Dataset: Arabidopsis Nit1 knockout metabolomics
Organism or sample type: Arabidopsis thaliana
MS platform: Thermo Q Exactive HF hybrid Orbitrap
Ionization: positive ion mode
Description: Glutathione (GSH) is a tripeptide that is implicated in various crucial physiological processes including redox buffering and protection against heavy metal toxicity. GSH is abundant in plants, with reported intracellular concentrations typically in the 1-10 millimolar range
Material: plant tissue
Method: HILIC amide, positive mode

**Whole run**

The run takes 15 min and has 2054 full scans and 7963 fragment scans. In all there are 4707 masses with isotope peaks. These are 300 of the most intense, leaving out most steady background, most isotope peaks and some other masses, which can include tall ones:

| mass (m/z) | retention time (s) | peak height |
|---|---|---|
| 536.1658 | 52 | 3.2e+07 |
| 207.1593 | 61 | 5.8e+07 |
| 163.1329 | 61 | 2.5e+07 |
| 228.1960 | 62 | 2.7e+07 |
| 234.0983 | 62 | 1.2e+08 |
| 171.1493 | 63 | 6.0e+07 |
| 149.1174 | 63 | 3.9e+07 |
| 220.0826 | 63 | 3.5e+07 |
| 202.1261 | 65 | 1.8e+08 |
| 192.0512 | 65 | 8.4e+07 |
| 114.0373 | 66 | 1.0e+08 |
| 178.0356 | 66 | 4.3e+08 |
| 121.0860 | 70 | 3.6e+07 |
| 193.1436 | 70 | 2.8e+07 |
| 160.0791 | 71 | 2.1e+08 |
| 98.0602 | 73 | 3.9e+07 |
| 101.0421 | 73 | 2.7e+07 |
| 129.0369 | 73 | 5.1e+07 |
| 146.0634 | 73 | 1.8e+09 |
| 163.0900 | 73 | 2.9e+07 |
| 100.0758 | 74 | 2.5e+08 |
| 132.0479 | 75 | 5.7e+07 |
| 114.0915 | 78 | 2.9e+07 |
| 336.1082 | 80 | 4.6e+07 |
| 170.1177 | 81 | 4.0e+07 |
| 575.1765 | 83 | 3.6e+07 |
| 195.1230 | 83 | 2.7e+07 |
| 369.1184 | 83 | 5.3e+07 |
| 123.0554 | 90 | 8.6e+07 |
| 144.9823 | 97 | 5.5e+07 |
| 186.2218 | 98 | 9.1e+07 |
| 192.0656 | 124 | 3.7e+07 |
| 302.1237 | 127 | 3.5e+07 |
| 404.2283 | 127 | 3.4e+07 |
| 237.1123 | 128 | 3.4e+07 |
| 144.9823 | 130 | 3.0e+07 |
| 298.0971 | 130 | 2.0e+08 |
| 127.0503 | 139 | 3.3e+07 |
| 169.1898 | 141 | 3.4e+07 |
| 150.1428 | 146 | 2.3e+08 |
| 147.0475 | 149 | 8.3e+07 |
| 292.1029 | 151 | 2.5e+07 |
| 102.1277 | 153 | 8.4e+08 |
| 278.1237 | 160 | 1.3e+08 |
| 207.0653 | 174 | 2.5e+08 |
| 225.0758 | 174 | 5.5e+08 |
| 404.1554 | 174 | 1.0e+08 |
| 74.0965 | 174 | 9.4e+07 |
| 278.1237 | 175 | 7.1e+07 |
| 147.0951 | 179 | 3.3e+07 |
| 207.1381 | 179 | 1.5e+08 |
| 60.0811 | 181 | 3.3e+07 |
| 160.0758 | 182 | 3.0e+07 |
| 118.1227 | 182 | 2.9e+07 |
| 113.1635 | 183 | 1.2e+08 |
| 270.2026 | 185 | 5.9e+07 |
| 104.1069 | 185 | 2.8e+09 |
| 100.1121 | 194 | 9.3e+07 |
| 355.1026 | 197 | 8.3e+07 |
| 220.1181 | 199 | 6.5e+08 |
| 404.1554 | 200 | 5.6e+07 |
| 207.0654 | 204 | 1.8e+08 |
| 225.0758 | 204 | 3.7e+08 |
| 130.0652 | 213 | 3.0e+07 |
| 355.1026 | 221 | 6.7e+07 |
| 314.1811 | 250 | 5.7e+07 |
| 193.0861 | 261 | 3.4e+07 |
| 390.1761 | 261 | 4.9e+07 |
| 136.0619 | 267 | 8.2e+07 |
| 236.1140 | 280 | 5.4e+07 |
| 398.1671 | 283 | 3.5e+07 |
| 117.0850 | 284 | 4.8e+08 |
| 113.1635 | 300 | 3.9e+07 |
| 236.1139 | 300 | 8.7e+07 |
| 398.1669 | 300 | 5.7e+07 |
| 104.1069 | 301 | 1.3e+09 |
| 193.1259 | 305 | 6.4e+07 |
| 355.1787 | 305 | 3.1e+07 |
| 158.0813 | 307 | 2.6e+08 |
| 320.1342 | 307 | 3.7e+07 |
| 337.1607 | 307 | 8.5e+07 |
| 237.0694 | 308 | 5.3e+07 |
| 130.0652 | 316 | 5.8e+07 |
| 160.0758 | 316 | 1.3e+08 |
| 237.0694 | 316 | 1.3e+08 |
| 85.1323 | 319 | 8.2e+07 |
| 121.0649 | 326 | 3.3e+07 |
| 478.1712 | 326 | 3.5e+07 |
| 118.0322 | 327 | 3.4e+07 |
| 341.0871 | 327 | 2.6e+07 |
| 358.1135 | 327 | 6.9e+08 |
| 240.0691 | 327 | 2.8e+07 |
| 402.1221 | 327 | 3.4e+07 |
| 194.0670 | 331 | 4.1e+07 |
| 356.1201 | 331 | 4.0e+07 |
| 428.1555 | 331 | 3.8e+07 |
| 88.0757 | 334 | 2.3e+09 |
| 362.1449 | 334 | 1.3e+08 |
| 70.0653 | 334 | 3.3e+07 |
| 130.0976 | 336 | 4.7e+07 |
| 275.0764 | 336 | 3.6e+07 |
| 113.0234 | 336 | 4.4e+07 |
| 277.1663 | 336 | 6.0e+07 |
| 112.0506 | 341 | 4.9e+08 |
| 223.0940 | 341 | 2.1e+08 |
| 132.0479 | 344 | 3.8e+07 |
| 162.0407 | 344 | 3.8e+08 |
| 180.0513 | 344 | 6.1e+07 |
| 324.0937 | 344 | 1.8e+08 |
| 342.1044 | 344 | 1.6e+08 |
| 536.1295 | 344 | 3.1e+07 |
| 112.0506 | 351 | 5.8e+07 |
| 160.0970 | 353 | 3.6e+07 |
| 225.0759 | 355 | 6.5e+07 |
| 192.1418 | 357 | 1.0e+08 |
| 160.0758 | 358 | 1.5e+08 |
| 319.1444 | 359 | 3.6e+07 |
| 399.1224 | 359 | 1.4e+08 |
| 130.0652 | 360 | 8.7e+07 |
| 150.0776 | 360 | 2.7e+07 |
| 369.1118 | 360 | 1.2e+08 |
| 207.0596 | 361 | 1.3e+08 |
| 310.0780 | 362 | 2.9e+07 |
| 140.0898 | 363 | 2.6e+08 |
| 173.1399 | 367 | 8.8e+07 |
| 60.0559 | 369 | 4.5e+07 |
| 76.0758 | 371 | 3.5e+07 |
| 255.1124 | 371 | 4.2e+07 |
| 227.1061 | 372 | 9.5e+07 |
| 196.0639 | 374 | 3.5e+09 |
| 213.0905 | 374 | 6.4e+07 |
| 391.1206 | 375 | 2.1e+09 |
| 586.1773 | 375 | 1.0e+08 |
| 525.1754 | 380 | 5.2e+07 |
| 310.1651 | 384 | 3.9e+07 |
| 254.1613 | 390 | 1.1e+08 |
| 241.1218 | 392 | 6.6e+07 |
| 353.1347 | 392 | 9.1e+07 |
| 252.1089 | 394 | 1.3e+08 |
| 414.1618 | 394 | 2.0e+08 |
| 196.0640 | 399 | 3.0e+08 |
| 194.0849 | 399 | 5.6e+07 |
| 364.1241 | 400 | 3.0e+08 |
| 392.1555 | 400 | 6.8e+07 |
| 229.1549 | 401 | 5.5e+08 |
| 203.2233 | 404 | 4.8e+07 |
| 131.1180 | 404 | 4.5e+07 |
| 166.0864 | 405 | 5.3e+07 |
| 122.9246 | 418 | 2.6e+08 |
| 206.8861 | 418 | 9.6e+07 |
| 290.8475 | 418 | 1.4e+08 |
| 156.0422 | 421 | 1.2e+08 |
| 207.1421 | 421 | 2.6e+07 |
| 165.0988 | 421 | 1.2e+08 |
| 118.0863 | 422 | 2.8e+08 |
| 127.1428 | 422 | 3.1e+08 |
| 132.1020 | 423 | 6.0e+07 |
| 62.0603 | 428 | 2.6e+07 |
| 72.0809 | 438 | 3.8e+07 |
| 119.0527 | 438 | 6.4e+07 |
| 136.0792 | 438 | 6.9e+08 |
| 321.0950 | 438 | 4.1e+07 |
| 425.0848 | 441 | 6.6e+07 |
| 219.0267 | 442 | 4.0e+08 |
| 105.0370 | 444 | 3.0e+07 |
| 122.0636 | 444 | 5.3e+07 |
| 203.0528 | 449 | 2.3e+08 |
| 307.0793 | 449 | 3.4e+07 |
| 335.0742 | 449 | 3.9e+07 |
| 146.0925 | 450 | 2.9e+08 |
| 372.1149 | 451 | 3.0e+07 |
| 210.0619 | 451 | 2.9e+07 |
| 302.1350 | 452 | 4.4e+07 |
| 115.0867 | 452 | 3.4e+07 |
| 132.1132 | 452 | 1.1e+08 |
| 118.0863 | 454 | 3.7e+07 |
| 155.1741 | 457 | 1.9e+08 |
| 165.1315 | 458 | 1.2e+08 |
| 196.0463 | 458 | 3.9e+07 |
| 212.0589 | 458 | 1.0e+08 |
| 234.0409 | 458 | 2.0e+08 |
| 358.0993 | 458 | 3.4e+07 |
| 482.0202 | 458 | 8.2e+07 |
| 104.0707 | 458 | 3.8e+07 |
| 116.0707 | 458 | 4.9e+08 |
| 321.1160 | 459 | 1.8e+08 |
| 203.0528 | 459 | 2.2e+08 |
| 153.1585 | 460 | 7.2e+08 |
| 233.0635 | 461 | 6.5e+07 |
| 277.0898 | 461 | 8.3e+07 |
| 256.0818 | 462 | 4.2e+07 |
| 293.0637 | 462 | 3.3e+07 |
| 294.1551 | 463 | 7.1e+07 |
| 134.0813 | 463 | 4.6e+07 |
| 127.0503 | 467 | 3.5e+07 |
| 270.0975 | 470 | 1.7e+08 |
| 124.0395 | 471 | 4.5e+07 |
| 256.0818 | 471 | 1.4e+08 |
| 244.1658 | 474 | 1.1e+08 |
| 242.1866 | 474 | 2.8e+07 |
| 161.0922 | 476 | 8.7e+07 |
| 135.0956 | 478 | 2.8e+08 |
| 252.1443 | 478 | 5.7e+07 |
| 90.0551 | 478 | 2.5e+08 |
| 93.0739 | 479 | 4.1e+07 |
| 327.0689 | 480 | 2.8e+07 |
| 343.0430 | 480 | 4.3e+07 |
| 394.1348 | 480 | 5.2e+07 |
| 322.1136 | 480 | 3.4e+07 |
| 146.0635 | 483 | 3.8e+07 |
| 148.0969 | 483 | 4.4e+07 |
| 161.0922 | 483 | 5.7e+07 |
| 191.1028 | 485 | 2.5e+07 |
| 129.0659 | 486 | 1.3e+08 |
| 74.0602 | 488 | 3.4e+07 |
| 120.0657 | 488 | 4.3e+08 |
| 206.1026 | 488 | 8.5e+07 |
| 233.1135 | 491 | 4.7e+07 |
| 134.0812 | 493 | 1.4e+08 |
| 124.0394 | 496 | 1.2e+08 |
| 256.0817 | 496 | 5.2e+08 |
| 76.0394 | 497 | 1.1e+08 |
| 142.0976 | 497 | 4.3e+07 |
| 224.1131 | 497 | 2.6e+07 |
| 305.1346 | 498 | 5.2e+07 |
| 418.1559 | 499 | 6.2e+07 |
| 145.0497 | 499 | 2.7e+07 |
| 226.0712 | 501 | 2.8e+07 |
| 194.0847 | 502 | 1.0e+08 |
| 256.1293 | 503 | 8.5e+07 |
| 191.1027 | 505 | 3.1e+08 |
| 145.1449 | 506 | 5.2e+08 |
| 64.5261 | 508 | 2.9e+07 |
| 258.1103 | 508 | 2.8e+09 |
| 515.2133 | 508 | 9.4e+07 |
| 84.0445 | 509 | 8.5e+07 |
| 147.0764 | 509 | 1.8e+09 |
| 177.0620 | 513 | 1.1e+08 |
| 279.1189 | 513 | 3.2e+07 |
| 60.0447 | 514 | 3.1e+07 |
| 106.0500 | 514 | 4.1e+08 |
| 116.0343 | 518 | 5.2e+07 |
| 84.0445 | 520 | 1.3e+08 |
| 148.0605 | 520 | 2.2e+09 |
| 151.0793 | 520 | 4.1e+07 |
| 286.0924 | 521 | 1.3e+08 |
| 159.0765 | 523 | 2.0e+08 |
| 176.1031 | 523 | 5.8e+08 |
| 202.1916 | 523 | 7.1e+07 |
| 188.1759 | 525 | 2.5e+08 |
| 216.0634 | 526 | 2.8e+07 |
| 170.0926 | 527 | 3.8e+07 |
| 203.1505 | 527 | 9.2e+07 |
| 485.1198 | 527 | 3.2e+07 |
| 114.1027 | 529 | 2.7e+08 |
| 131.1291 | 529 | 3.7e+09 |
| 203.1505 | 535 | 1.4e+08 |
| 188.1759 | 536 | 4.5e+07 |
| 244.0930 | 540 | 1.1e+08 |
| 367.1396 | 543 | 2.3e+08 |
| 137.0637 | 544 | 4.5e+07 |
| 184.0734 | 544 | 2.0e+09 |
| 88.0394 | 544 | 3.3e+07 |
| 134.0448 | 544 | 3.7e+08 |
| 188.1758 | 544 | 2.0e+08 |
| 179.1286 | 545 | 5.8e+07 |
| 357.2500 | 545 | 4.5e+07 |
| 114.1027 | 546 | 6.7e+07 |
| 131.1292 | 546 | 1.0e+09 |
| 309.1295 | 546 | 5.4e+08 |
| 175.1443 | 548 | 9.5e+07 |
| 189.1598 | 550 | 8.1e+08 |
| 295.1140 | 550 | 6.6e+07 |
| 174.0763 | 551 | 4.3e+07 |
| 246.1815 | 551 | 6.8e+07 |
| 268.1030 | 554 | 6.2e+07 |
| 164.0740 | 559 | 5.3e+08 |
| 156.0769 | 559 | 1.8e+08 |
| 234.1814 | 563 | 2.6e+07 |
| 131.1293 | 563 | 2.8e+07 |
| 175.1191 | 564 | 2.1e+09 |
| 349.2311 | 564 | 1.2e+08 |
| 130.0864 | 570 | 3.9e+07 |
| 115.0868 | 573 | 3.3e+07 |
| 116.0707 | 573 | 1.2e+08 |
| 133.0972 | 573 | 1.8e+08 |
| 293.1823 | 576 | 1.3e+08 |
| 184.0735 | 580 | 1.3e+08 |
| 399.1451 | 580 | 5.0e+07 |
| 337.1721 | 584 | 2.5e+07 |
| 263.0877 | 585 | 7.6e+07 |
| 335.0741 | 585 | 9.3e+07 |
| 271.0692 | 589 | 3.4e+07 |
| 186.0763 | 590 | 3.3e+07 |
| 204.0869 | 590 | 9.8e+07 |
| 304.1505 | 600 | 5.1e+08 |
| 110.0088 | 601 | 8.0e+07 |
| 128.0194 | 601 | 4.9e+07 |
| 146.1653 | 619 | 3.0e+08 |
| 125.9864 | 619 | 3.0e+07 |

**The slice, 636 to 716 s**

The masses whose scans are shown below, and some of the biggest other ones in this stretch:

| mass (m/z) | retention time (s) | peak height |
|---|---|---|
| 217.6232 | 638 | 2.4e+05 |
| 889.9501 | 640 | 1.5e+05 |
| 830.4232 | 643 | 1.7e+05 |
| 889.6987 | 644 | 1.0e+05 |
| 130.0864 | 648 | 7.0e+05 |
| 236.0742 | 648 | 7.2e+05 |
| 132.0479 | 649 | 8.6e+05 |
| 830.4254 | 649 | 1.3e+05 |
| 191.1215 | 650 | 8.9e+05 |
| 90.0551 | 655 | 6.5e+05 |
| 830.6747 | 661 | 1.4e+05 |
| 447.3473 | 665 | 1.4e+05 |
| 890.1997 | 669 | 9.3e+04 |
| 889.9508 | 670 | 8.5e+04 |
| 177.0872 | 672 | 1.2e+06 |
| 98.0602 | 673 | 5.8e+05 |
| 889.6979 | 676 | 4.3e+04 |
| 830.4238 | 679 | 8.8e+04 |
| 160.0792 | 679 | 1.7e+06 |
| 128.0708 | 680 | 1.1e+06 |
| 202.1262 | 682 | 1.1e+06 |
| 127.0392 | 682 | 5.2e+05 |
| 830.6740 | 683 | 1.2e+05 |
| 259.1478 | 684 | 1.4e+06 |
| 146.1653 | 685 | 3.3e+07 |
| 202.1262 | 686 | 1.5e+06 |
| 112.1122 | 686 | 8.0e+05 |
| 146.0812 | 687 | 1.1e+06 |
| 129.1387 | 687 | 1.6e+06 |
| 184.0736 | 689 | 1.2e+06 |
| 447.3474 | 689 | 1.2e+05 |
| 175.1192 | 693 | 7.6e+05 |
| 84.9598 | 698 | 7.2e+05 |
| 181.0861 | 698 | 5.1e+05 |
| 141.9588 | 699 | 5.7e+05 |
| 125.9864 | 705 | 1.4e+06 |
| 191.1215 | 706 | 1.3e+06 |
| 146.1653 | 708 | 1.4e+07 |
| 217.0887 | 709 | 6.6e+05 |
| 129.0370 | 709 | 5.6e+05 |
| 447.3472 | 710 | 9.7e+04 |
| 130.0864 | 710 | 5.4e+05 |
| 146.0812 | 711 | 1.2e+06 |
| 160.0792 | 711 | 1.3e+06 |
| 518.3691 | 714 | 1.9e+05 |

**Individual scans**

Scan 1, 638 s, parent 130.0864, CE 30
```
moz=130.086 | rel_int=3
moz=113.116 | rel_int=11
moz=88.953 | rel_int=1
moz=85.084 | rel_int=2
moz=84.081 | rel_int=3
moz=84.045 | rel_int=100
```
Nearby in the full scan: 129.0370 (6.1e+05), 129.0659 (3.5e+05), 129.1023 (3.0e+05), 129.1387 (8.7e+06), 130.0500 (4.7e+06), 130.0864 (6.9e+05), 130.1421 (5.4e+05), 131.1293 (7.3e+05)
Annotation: Mass differences fit C2H6O to 84.045. C6H12NO2+; most likely C6H11NO2 as [M+H]+. No structure assigned. Estimated probability 0.82. The spectrum may be mixed.

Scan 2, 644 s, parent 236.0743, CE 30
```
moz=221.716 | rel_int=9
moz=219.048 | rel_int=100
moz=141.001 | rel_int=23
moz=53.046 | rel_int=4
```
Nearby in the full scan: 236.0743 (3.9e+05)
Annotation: Mass differences fit NH3 to 219.048. Peaks explained: 219.048 C12H11O2S+, 141.001 C6H5O2S+. Composition C12H14NO2S+; not identified further. Estimated probability 1.00.

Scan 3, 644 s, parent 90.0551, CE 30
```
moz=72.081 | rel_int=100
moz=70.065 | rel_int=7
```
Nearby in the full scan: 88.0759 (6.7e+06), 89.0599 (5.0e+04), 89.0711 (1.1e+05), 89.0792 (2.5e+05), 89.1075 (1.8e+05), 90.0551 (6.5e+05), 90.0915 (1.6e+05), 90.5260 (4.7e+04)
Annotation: Composition C3H8NO2+; not identified further. Much of the strong signal is not assigned to this ion.

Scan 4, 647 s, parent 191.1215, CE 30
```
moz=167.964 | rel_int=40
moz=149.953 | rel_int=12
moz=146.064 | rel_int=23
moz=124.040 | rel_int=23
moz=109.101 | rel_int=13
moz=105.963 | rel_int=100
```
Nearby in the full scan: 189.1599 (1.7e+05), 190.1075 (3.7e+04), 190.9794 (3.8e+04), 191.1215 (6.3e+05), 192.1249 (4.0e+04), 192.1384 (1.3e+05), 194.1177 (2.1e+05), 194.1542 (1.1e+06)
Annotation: Reads as inorganic or metal-containing ion. This scan alone may not settle the call. Estimated probability 0.78.

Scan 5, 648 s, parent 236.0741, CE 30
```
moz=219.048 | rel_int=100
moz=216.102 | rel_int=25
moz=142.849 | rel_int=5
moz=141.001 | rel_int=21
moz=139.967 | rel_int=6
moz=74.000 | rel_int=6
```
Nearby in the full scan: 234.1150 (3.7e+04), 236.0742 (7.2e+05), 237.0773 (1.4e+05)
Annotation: Mass differences fit NH3 to 219.048. Fragment formulas: 219.048 C12H11O2S+, 141.001 C6H5O2S+. Tentative composition C12H14NO2S+. Estimated probability 0.51.

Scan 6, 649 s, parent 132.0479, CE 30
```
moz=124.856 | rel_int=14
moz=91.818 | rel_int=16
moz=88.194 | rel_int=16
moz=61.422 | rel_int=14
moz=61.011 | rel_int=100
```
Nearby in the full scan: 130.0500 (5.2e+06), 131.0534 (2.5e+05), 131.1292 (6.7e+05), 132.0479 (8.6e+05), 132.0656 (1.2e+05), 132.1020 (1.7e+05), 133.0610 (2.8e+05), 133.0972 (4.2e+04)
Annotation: Composition C5H10NOS+; not identified further. This scan alone may not settle the call. Estimated probability 0.98.

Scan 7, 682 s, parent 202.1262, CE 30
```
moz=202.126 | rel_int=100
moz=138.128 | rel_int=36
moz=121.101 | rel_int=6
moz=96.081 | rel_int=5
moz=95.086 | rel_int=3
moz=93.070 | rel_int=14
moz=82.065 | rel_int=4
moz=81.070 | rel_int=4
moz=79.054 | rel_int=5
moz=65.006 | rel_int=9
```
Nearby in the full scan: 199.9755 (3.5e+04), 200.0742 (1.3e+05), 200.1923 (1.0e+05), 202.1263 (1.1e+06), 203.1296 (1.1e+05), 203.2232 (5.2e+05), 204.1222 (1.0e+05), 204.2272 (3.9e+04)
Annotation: Fragment formulas: 138.128 C9H16N+, 93.070 C7H9+. Formula C10H19NOS, ion [M+H]+. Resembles 9-methanesulfinylnonanenitrile (CS(=O)CCCCCCCCC#N) but not peak for peak; possibly an isomer.

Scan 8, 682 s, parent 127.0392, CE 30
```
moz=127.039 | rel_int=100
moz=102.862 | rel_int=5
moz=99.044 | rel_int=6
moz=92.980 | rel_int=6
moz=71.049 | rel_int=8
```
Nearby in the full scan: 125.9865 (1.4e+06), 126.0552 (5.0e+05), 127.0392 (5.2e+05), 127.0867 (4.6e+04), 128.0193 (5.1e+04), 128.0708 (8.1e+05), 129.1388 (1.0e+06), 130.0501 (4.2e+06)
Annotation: Fragments: 99.044 C5H7O2+, 71.049 C4H7O+. Composition C6H7O3+; not identified further. Estimated probability 0.93.

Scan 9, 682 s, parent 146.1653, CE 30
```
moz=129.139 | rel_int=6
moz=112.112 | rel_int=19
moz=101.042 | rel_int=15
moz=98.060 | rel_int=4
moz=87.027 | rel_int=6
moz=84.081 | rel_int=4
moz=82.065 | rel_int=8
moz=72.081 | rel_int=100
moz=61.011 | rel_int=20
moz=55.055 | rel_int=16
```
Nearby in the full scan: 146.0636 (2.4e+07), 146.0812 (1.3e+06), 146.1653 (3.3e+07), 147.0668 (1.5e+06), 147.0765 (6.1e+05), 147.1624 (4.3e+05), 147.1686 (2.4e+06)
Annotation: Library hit: spermidine; C7H19N3; [M+H]+; NCCCCNCCCN.

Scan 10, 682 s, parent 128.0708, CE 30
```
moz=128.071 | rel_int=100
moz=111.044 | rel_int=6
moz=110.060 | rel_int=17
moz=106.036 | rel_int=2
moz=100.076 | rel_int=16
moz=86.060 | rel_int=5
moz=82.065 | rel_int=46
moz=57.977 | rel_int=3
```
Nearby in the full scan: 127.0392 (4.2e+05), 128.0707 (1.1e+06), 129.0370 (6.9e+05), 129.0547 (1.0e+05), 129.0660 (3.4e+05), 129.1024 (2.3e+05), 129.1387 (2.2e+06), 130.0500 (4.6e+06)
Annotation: Composition C6H10NO2+; not identified further. Estimated probability 1.00.

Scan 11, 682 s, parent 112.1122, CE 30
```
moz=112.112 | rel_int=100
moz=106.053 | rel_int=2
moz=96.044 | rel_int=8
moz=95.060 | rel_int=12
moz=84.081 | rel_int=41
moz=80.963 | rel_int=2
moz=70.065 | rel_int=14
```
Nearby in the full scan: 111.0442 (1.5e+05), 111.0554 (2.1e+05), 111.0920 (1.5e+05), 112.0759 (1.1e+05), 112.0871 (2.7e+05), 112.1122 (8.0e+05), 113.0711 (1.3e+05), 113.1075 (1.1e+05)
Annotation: Composition C7H14N+; not identified further. Possibly formed in the source. Estimated probability 1.00.

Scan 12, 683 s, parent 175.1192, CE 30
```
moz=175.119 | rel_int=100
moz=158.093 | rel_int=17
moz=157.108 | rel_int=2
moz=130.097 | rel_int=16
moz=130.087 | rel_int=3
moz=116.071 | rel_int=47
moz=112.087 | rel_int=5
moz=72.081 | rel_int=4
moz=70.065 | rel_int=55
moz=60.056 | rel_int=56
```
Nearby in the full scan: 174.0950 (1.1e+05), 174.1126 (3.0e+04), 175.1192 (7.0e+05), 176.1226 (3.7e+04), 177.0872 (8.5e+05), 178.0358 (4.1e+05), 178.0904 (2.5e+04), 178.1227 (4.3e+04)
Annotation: Assigned ions: 158.093 C6H12N3O2+, 130.097 C5H12N3O+, 116.071 C5H10NO2+, 70.065 C4H8N+. Arginine, C6H14N4O2, [M+H]+, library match (level 2). SMILES NC(N)=NCCCC(N)C(=O)O. Belongs to Carboxylic acids and derivatives.

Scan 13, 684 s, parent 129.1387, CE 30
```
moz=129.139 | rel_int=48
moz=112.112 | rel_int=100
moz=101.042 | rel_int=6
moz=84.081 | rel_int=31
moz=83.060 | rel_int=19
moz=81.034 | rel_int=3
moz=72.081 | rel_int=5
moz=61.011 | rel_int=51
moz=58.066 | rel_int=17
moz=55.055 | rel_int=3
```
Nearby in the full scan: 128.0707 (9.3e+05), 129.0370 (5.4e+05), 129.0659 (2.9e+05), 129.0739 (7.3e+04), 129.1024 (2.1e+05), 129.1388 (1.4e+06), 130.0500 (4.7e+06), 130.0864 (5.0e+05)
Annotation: Assigned ions: 112.112 C7H14N+, 84.081 C5H10N+, 58.066 C3H8N+. Composition C7H17N2+; not identified further. Estimated probability 1.00. Likely class: Organonitrogen compounds. Possibly formed in the source.

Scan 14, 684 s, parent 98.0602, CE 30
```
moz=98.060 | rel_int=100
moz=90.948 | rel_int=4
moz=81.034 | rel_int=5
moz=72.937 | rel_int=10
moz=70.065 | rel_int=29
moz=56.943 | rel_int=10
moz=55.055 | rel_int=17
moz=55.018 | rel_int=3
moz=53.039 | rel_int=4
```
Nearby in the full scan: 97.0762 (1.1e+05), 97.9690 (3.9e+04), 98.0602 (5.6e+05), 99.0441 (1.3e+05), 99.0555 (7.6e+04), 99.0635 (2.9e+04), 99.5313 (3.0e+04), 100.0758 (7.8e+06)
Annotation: Composition C5H8NO+; not identified further. Possibly formed in the source. Estimated probability 1.00.

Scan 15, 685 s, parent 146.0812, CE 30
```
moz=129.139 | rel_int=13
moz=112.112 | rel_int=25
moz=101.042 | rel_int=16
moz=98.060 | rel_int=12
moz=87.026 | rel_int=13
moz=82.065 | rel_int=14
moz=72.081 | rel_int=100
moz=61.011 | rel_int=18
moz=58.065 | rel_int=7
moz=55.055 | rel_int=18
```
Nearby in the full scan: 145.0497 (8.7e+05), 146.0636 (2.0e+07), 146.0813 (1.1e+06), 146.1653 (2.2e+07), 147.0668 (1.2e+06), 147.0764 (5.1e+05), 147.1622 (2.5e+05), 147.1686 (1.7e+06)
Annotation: Assigned ions: 98.060 C5H8NO+, 82.065 C5H8N+, 72.081 C4H10N+, 55.055 C4H7+. C6H12NO3+; most likely C6H11NO3 as [M+H]+. No structure assigned. Estimated probability 0.92. Likely class: Carboxylic acids and derivatives.

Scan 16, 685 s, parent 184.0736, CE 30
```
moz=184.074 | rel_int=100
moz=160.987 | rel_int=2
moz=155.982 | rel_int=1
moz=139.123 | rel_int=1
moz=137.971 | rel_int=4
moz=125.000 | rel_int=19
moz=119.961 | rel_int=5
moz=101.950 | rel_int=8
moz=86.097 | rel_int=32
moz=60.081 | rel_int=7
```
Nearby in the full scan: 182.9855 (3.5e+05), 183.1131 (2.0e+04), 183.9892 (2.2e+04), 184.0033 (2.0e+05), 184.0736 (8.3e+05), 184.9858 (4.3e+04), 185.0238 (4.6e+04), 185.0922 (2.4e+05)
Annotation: C5H15NO4P, seen as [M]+; assigned to Phosphocholine, C[N+](C)(C)CCOP(=O)([O-])O. Estimated probability 0.98.
Candidates for C5H14NO4P [M]+, with the chance of each:
  Phosphocholine, C[N+](C)(C)CCOP(=O)([O-])O, p=0.98
  not listed, p=0.02

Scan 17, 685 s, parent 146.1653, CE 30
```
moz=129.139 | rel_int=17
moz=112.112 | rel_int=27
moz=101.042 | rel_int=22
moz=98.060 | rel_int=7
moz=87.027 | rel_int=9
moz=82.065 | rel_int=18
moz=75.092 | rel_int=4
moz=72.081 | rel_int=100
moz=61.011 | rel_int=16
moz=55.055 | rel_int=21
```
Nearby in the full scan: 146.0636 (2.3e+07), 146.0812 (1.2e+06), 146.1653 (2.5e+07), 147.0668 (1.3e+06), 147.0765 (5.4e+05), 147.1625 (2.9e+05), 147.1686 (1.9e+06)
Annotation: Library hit: spermidine; C7H19N3; [M+H]+; C(CCN)NCCCCN. (Organonitrogen compounds)

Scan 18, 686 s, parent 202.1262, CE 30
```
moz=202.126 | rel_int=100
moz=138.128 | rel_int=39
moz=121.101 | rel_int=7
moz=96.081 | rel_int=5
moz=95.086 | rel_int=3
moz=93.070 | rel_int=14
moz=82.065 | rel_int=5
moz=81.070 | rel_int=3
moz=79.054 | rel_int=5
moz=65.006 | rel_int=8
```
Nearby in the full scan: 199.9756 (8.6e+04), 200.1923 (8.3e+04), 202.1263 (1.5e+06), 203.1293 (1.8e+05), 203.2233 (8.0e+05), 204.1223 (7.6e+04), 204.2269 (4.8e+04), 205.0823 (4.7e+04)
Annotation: [M+H]+ of C10H19NOS. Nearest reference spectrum 9-methanesulfinylnonanenitrile, C(CCC#N)CCCCCS(C)=O; the fit is partial, so an isomer is as likely.

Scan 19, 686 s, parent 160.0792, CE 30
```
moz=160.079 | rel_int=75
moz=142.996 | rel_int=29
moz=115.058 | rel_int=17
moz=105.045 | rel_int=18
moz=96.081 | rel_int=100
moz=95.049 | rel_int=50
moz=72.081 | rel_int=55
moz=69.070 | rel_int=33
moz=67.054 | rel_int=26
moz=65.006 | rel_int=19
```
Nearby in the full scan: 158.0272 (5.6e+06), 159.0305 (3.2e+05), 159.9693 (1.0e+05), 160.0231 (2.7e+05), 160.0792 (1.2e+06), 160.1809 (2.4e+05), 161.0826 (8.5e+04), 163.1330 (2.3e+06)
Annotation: Fragment formulas: 96.081 C6H10N+, 95.049 C6H7O+, 72.081 C4H10N+, 69.070 C5H9+. Composition C7H14NOS+; not identified further. Estimated probability 0.99.

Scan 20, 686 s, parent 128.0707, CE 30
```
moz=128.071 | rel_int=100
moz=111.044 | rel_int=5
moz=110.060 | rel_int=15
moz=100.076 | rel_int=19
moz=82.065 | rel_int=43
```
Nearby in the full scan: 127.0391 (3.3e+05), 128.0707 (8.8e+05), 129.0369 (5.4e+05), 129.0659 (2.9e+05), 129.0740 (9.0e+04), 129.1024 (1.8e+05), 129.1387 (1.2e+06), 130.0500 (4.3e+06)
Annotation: Assigned product ions: 111.044 C6H7O2+, 110.060 C6H8NO+, 100.076 C5H10NO+, 82.065 C5H8N+. Composition C6H10NO2+; not identified further. Estimated probability 1.00.

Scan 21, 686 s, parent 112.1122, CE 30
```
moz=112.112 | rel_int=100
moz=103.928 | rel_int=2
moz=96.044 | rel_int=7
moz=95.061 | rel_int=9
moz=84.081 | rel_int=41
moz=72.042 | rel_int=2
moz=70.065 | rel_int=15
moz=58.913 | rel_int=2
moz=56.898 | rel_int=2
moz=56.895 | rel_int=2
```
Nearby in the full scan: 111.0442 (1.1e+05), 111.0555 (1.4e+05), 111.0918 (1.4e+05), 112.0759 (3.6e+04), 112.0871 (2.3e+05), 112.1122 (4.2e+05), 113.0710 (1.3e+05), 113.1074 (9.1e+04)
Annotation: Assigned product ions: 84.081 C5H10N+, 70.065 C4H8N+. Composition C7H14N+; not identified further. Possibly formed in the source. Estimated probability 1.00.

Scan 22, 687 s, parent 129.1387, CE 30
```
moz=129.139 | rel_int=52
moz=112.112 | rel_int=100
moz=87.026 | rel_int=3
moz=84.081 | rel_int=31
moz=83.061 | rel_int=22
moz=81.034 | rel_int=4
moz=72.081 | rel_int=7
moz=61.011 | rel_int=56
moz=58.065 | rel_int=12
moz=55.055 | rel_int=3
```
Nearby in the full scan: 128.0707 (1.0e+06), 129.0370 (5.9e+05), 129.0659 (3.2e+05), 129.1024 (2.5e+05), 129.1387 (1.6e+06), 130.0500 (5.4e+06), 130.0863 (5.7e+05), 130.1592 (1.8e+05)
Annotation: Composition C7H17N2+; not identified further. Estimated probability 1.00. Likely class: Organonitrogen compounds. Possibly formed in the source.

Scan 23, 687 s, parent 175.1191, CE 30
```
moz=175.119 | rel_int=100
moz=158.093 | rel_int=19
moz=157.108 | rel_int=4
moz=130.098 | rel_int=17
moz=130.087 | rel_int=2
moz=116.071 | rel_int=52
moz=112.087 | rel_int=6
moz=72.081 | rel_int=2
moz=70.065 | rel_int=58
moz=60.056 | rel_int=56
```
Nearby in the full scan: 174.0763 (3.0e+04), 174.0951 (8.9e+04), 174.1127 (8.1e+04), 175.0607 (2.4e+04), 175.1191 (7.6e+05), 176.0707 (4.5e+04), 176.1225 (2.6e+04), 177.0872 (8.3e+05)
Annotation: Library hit: Arginine; C6H14N4O2; [M+H]+; NC(N)=NCCCC(N)C(=O)O.

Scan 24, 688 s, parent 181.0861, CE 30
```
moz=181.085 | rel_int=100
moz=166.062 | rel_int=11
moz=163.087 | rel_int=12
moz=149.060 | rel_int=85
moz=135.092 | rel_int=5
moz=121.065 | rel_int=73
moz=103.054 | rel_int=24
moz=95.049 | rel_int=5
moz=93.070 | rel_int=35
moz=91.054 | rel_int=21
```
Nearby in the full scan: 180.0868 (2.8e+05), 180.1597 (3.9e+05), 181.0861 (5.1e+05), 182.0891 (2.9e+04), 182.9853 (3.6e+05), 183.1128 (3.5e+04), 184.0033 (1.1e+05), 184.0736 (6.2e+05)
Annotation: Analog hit: 2,6-Dimethoxy-4-methylphenol | COc1cc(C)cc(OC)c1O | [M+H]+ | delta +12.0000 | +C. (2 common, 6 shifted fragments) So [M+H]+ of C10H12O3. The link is tentative.

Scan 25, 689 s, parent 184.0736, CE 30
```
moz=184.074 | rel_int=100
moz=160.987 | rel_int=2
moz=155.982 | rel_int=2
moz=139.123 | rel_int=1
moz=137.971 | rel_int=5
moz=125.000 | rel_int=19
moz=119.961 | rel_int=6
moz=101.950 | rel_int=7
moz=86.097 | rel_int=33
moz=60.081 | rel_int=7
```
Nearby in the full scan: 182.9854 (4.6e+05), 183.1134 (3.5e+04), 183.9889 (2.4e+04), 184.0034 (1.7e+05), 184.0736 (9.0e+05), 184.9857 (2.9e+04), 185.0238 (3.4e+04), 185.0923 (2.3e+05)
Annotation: C5H15NO4P, seen as [M]+; assigned to Phosphocholine, C[N+](C)(C)CCOP(=O)([O-])O. Estimated probability 0.98.
Candidates for C5H14NO4P [M]+, with the chance of each:
  Phosphocholine, C[N+](C)(C)CCOP(=O)([O-])O, p=0.98
  not listed, p=0.02

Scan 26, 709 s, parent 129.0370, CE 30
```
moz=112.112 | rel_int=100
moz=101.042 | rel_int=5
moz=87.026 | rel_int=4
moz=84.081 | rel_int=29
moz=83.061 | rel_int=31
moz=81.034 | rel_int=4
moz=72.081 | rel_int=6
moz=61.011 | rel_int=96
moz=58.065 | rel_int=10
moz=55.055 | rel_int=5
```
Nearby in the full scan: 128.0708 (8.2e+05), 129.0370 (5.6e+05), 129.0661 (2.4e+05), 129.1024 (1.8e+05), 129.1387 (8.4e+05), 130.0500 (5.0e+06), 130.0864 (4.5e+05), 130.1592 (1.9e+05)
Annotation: Fragments with one fitting formula: 83.061 C4H7N2+. The spectrum may be mixed.

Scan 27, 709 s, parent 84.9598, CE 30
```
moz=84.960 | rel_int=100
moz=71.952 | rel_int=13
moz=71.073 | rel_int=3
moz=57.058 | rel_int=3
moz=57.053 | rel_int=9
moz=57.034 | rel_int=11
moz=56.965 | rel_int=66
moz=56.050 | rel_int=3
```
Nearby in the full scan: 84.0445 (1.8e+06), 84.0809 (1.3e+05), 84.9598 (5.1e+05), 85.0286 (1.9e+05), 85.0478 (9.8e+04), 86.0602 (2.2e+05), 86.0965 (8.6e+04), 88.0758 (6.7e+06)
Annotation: Reads as inorganic or metal-containing ion. This scan alone may not settle the call. Estimated probability 0.78.

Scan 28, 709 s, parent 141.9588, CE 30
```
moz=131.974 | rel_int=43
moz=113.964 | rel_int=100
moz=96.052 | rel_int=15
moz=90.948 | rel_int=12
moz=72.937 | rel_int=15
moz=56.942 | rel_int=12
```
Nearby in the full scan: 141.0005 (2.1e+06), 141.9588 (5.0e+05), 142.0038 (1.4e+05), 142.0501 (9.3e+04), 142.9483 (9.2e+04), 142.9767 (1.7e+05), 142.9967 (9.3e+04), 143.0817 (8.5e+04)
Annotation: Reads as inorganic or metal-containing ion. Estimated probability 0.80.

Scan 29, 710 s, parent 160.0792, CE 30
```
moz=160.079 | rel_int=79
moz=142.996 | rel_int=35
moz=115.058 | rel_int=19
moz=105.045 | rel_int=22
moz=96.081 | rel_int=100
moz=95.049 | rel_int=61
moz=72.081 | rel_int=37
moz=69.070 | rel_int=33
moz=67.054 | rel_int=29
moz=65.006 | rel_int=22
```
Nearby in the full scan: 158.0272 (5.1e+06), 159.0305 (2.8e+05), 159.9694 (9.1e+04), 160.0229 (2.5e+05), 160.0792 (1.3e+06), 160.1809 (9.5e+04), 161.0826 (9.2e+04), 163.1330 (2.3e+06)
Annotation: Mass differences fit CH3NO to 115.058. Fragment formulas: 96.081 C6H10N+, 95.049 C6H7O+, 72.081 C4H10N+, 69.070 C5H9+. [M+H]+ of C7H13NOS; best candidate, uncertain: 6-methylsulfinylhexanenitrile, C[S+]([O-])CCCCCC#N. Estimated probability 0.51.
Candidates for C7H13NOS [M+H]+, with the chance of each:
  6-methylsulfinylhexanenitrile, C[S+]([O-])CCCCCC#N, p=0.51
  6-(methylthio)hexanenitrile oxide, CSCCCCCC#[N+][O-], p=0.07
  not listed, p=0.42

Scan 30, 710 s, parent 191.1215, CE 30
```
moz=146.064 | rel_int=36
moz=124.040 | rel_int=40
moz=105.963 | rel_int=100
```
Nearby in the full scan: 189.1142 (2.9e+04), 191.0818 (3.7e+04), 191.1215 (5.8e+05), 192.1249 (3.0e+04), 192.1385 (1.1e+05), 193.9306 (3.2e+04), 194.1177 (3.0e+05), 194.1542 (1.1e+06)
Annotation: Reads as inorganic or metal-containing ion. This scan alone may not settle the call. Estimated probability 0.78.

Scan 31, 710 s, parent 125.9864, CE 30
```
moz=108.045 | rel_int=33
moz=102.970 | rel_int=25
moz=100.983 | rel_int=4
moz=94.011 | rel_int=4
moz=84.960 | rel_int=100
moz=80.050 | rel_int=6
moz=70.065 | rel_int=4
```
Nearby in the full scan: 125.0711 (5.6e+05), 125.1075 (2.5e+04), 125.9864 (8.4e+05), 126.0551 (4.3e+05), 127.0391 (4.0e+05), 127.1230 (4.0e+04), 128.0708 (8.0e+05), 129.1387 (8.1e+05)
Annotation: Likely calcium adduct ion: CaC3H4NO2+. Estimated probability 0.65.

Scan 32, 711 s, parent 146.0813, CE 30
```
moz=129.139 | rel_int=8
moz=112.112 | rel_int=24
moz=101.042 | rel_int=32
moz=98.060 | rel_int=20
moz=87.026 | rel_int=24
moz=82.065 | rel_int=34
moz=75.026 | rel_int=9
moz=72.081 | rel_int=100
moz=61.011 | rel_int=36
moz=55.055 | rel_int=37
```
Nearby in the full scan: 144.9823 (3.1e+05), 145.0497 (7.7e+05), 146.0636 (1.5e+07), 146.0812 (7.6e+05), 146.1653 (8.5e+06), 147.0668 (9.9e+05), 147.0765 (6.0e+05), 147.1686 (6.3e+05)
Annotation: Mass differences fit CH2O2 + H2O to 82.065, C2H2O3 to 72.081. C6H12NO3+; most likely C6H11NO3 as [M+H]+. No structure assigned. This scan alone may not settle the call. Estimated probability 0.82. The spectrum may be mixed.
Candidates for C6H11NO3 [M+H]+, with the chance of each:
  2-formamido-3-methylbutanoic acid, CC(C)C(NC=O)C(=O)O, p=0.06
  3-amino-4-methyl-2-oxopentanoic acid, CC(C)C(N)C(=O)C(=O)O, p=0.04
  N-Isobutyrylglycine, CC(C)C(=O)NCC(=O)O, p=0.04
  not listed, p=0.86

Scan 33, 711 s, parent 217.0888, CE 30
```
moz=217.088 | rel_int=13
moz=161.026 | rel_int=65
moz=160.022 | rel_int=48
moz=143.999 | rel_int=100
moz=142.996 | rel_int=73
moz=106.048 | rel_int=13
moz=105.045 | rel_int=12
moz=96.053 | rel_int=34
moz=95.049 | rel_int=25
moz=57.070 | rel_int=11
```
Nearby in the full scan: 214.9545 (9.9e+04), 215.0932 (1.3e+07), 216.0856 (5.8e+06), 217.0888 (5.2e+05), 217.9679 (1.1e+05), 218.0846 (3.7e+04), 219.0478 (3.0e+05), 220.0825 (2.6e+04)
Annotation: Likely magnesium adduct ion: MgC4H16N3O4Na+. Estimated probability 0.55.

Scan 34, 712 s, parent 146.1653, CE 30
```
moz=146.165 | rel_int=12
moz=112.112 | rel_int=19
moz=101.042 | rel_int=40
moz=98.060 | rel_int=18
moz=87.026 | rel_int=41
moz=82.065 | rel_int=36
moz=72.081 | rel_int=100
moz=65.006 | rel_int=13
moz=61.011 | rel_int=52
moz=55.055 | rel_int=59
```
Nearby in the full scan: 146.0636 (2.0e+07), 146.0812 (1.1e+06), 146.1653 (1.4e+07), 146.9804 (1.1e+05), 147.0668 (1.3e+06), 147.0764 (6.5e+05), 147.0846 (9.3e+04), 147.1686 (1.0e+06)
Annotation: [M+H]+ of C7H19N3; best candidate, uncertain: spermidine, NCCCCNCCCN. The spectrum may be mixed.

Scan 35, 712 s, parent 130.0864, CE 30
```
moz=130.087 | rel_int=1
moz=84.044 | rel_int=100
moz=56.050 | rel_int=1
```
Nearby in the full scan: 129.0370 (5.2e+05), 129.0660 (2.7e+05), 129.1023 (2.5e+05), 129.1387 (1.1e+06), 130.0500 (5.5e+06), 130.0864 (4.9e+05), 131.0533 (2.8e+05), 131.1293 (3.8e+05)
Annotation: Mass differences fit C2H6O to 84.044. [M+H]+ of C6H11NO2; best candidate, uncertain: Pipecolic acid, O=C(O)C1CCCCN1. Estimated probability 0.65. The spectrum may be mixed.
Candidates for C6H11NO2 [M+H]+, with the chance of each:
  Pipecolic acid, O=C(O)C1CCCCN1, p=0.65
  not listed, p=0.35

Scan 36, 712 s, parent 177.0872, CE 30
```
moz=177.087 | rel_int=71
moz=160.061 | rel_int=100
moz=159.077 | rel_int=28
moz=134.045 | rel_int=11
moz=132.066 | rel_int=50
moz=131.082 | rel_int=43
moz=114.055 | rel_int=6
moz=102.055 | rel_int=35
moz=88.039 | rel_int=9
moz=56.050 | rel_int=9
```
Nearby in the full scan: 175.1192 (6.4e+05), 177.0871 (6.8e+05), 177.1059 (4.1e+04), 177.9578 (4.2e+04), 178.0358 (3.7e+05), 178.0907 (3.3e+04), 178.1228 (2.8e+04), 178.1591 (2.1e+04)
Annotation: Mass differences fit NH3 to 160.061, CH3NO to 132.066, CH2O2 to 131.082, C2H5NO2 to 102.055. Likely 2-[2-aminoethyl(carboxymethyl)amino]acetic acid, NCCN(CC(=O)O)CC(=O)O (C6H12N2O4, [M+H]+). Estimated probability 0.71. Likely class: Carboxylic acids and derivatives.
Candidates for C6H12N2O4 [M+H]+, with the chance of each:
  2-[2-aminoethyl(carboxymethyl)amino]acetic acid, NCCN(CC(=O)O)CC(=O)O, p=0.71
  Ethylenediaminediacetic acid, O=C(O)CNCCNCC(=O)O, p=0.04
  not listed, p=0.25

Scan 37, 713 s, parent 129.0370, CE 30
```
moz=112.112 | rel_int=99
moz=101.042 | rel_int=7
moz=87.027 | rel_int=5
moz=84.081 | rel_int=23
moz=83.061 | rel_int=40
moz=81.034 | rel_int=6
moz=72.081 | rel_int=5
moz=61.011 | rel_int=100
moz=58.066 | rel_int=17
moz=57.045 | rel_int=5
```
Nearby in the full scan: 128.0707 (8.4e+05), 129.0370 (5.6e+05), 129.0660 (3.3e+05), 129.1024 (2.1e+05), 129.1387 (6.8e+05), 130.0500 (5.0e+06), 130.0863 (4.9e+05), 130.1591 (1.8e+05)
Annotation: Fragments with one fitting formula: 83.061 C4H7N2+, 81.034 C5H5O+. The spectrum may be mixed.

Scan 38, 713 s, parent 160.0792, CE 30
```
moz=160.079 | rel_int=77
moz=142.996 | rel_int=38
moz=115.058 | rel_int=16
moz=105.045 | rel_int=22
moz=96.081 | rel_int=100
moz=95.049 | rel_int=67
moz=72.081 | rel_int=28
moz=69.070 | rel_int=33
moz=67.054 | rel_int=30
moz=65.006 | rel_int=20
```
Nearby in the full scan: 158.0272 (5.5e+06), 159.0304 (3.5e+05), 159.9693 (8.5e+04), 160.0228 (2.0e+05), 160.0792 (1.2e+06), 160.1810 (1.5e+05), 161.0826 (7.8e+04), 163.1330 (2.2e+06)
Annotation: Mass differences fit CH3NO to 115.058. Peaks explained: 96.081 C6H10N+, 95.049 C6H7O+, 69.070 C5H9+, 67.054 C5H7+. [M+H]+ of C7H13NOS; best candidate, uncertain: 6-methylsulfinylhexanenitrile, C[S+]([O-])CCCCCC#N. Estimated probability 0.51.
Candidates for C7H13NOS [M+H]+, with the chance of each:
  6-methylsulfinylhexanenitrile, C[S+]([O-])CCCCCC#N, p=0.51
  6-(methylthio)hexanenitrile oxide, CSCCCCCC#[N+][O-], p=0.07
  not listed, p=0.42

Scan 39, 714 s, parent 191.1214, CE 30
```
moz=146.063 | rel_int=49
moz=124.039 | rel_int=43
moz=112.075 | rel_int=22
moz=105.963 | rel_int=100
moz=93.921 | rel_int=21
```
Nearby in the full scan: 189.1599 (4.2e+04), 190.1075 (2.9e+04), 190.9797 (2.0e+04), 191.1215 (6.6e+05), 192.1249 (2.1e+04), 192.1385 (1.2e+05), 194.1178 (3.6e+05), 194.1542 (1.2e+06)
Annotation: Reads as inorganic or metal-containing ion. This scan alone may not settle the call. Estimated probability 0.78.

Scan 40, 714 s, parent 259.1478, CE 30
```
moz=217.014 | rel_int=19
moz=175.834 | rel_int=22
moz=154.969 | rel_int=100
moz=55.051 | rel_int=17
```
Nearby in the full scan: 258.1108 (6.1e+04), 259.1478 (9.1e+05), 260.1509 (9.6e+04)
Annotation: Reads as inorganic or metal-containing ion. This scan alone may not settle the call. Estimated probability 0.78.

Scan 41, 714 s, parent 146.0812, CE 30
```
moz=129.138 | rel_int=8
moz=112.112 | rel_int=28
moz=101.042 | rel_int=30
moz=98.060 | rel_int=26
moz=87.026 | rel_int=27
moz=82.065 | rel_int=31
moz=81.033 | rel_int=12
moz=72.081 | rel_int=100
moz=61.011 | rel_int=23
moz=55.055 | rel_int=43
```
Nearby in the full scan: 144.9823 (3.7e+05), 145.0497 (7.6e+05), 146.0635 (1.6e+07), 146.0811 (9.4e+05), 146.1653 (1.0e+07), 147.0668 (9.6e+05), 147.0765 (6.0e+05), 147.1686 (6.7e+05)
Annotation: Mass differences fit CH2O2 + H2O to 82.065, C2H2O3 to 72.081. C6H12NO3+; most likely C6H11NO3 as [M+H]+. No structure assigned. Estimated probability 0.88. The spectrum may be mixed.
Candidates for C6H11NO3 [M+H]+, with the chance of each:
  2-formamido-3-methylbutanoic acid, CC(C)C(NC=O)C(=O)O, p=0.07
  3-amino-4-methyl-2-oxopentanoic acid, CC(C)C(N)C(=O)C(=O)O, p=0.05
  N-Isobutyrylglycine, CC(C)C(=O)NCC(=O)O, p=0.04
  not listed, p=0.84

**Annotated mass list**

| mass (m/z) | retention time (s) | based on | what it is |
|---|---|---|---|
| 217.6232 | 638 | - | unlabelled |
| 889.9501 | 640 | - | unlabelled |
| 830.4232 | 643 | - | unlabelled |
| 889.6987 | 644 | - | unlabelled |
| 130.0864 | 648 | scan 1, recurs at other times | probably C6H11NO2 [M+H]+ (the spectrum may be mixed) (perhaps background, or a peak's tail) |
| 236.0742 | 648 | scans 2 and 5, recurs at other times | C12H14NO2S+ (perhaps background, or a peak's tail) |
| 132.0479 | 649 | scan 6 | probably C5H10NOS+ |
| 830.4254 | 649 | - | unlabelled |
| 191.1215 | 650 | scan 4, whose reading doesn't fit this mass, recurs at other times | unlabelled (perhaps background, or a peak's tail) |
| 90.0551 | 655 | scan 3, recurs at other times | probably C3H8NO2+ (the spectrum may be mixed) (perhaps background, or a peak's tail) |
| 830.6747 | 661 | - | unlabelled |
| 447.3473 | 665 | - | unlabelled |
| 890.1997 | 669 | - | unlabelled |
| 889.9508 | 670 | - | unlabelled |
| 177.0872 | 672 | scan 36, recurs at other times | likely 2-[2-aminoethyl(carboxymethyl)amino]acetic acid, C6H12N2O4 [M+H]+, usually a lab contaminant (perhaps background, or a peak's tail) |
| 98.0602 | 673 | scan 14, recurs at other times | C5H8NO+ (perhaps background, or a peak's tail) |
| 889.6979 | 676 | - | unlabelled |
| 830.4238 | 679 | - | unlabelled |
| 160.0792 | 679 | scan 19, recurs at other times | C7H14NOS+ (perhaps background, or a peak's tail) |
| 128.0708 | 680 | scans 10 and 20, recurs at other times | C6H10NO2+ (perhaps background, or a peak's tail) |
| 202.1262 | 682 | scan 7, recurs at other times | tentatively 9-methanesulfinylnonanenitrile or an isomer, C10H19NOS [M+H]+ (perhaps background, or a peak's tail) |
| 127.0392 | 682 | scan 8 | C6H7O3+ |
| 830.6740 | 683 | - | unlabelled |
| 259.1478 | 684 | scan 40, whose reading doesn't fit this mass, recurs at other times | unlabelled (perhaps background, or a peak's tail) |
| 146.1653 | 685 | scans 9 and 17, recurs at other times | putatively spermidine, C7H19N3 [M+H]+ (perhaps background, or a peak's tail) |
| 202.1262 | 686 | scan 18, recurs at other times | tentatively 9-methanesulfinylnonanenitrile or an isomer, C10H19NOS [M+H]+ (perhaps background, or a peak's tail) |
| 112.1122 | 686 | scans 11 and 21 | C7H14N+ |
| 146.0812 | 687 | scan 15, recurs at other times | probably C6H11NO3 [M+H]+ (perhaps background, or a peak's tail) |
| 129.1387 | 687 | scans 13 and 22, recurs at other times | C7H17N2+ (perhaps background, or a peak's tail) |
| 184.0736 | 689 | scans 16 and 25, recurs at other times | Phosphocholine, C5H15NO4P [M]+ (perhaps background, or a peak's tail) |
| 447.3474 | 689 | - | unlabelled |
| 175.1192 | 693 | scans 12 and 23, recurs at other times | putatively Arginine, C6H14N4O2 [M+H]+ (perhaps background, or a peak's tail) |
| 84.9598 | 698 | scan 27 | probably an inorganic or metal-containing ion |
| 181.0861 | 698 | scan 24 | probably C10H12O3 [M+H]+ |
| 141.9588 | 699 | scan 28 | probably an inorganic or metal-containing ion |
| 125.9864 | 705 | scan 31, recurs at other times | probably a calcium adduct ion (perhaps background, or a peak's tail) |
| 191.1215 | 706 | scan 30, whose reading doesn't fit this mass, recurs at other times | unlabelled (perhaps background, or a peak's tail) |
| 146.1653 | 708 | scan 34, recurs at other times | tentatively spermidine, C7H19N3 [M+H]+ (the spectrum may be mixed) (perhaps background, or a peak's tail) |
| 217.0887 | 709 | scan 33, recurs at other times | probably a magnesium adduct ion (perhaps background, or a peak's tail) |
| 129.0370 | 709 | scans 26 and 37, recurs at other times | unlabelled (perhaps background, or a peak's tail) |
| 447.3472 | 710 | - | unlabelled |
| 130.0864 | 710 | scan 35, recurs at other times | tentatively Pipecolic acid, C6H11NO2 [M+H]+ (the spectrum may be mixed) (perhaps background, or a peak's tail) |
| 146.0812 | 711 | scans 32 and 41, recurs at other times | probably C6H11NO3 [M+H]+ (the spectrum may be mixed) (perhaps background, or a peak's tail) |
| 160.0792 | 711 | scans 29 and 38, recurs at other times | tentatively 6-methylsulfinylhexanenitrile, C7H13NOS [M+H]+ (perhaps background, or a peak's tail) |
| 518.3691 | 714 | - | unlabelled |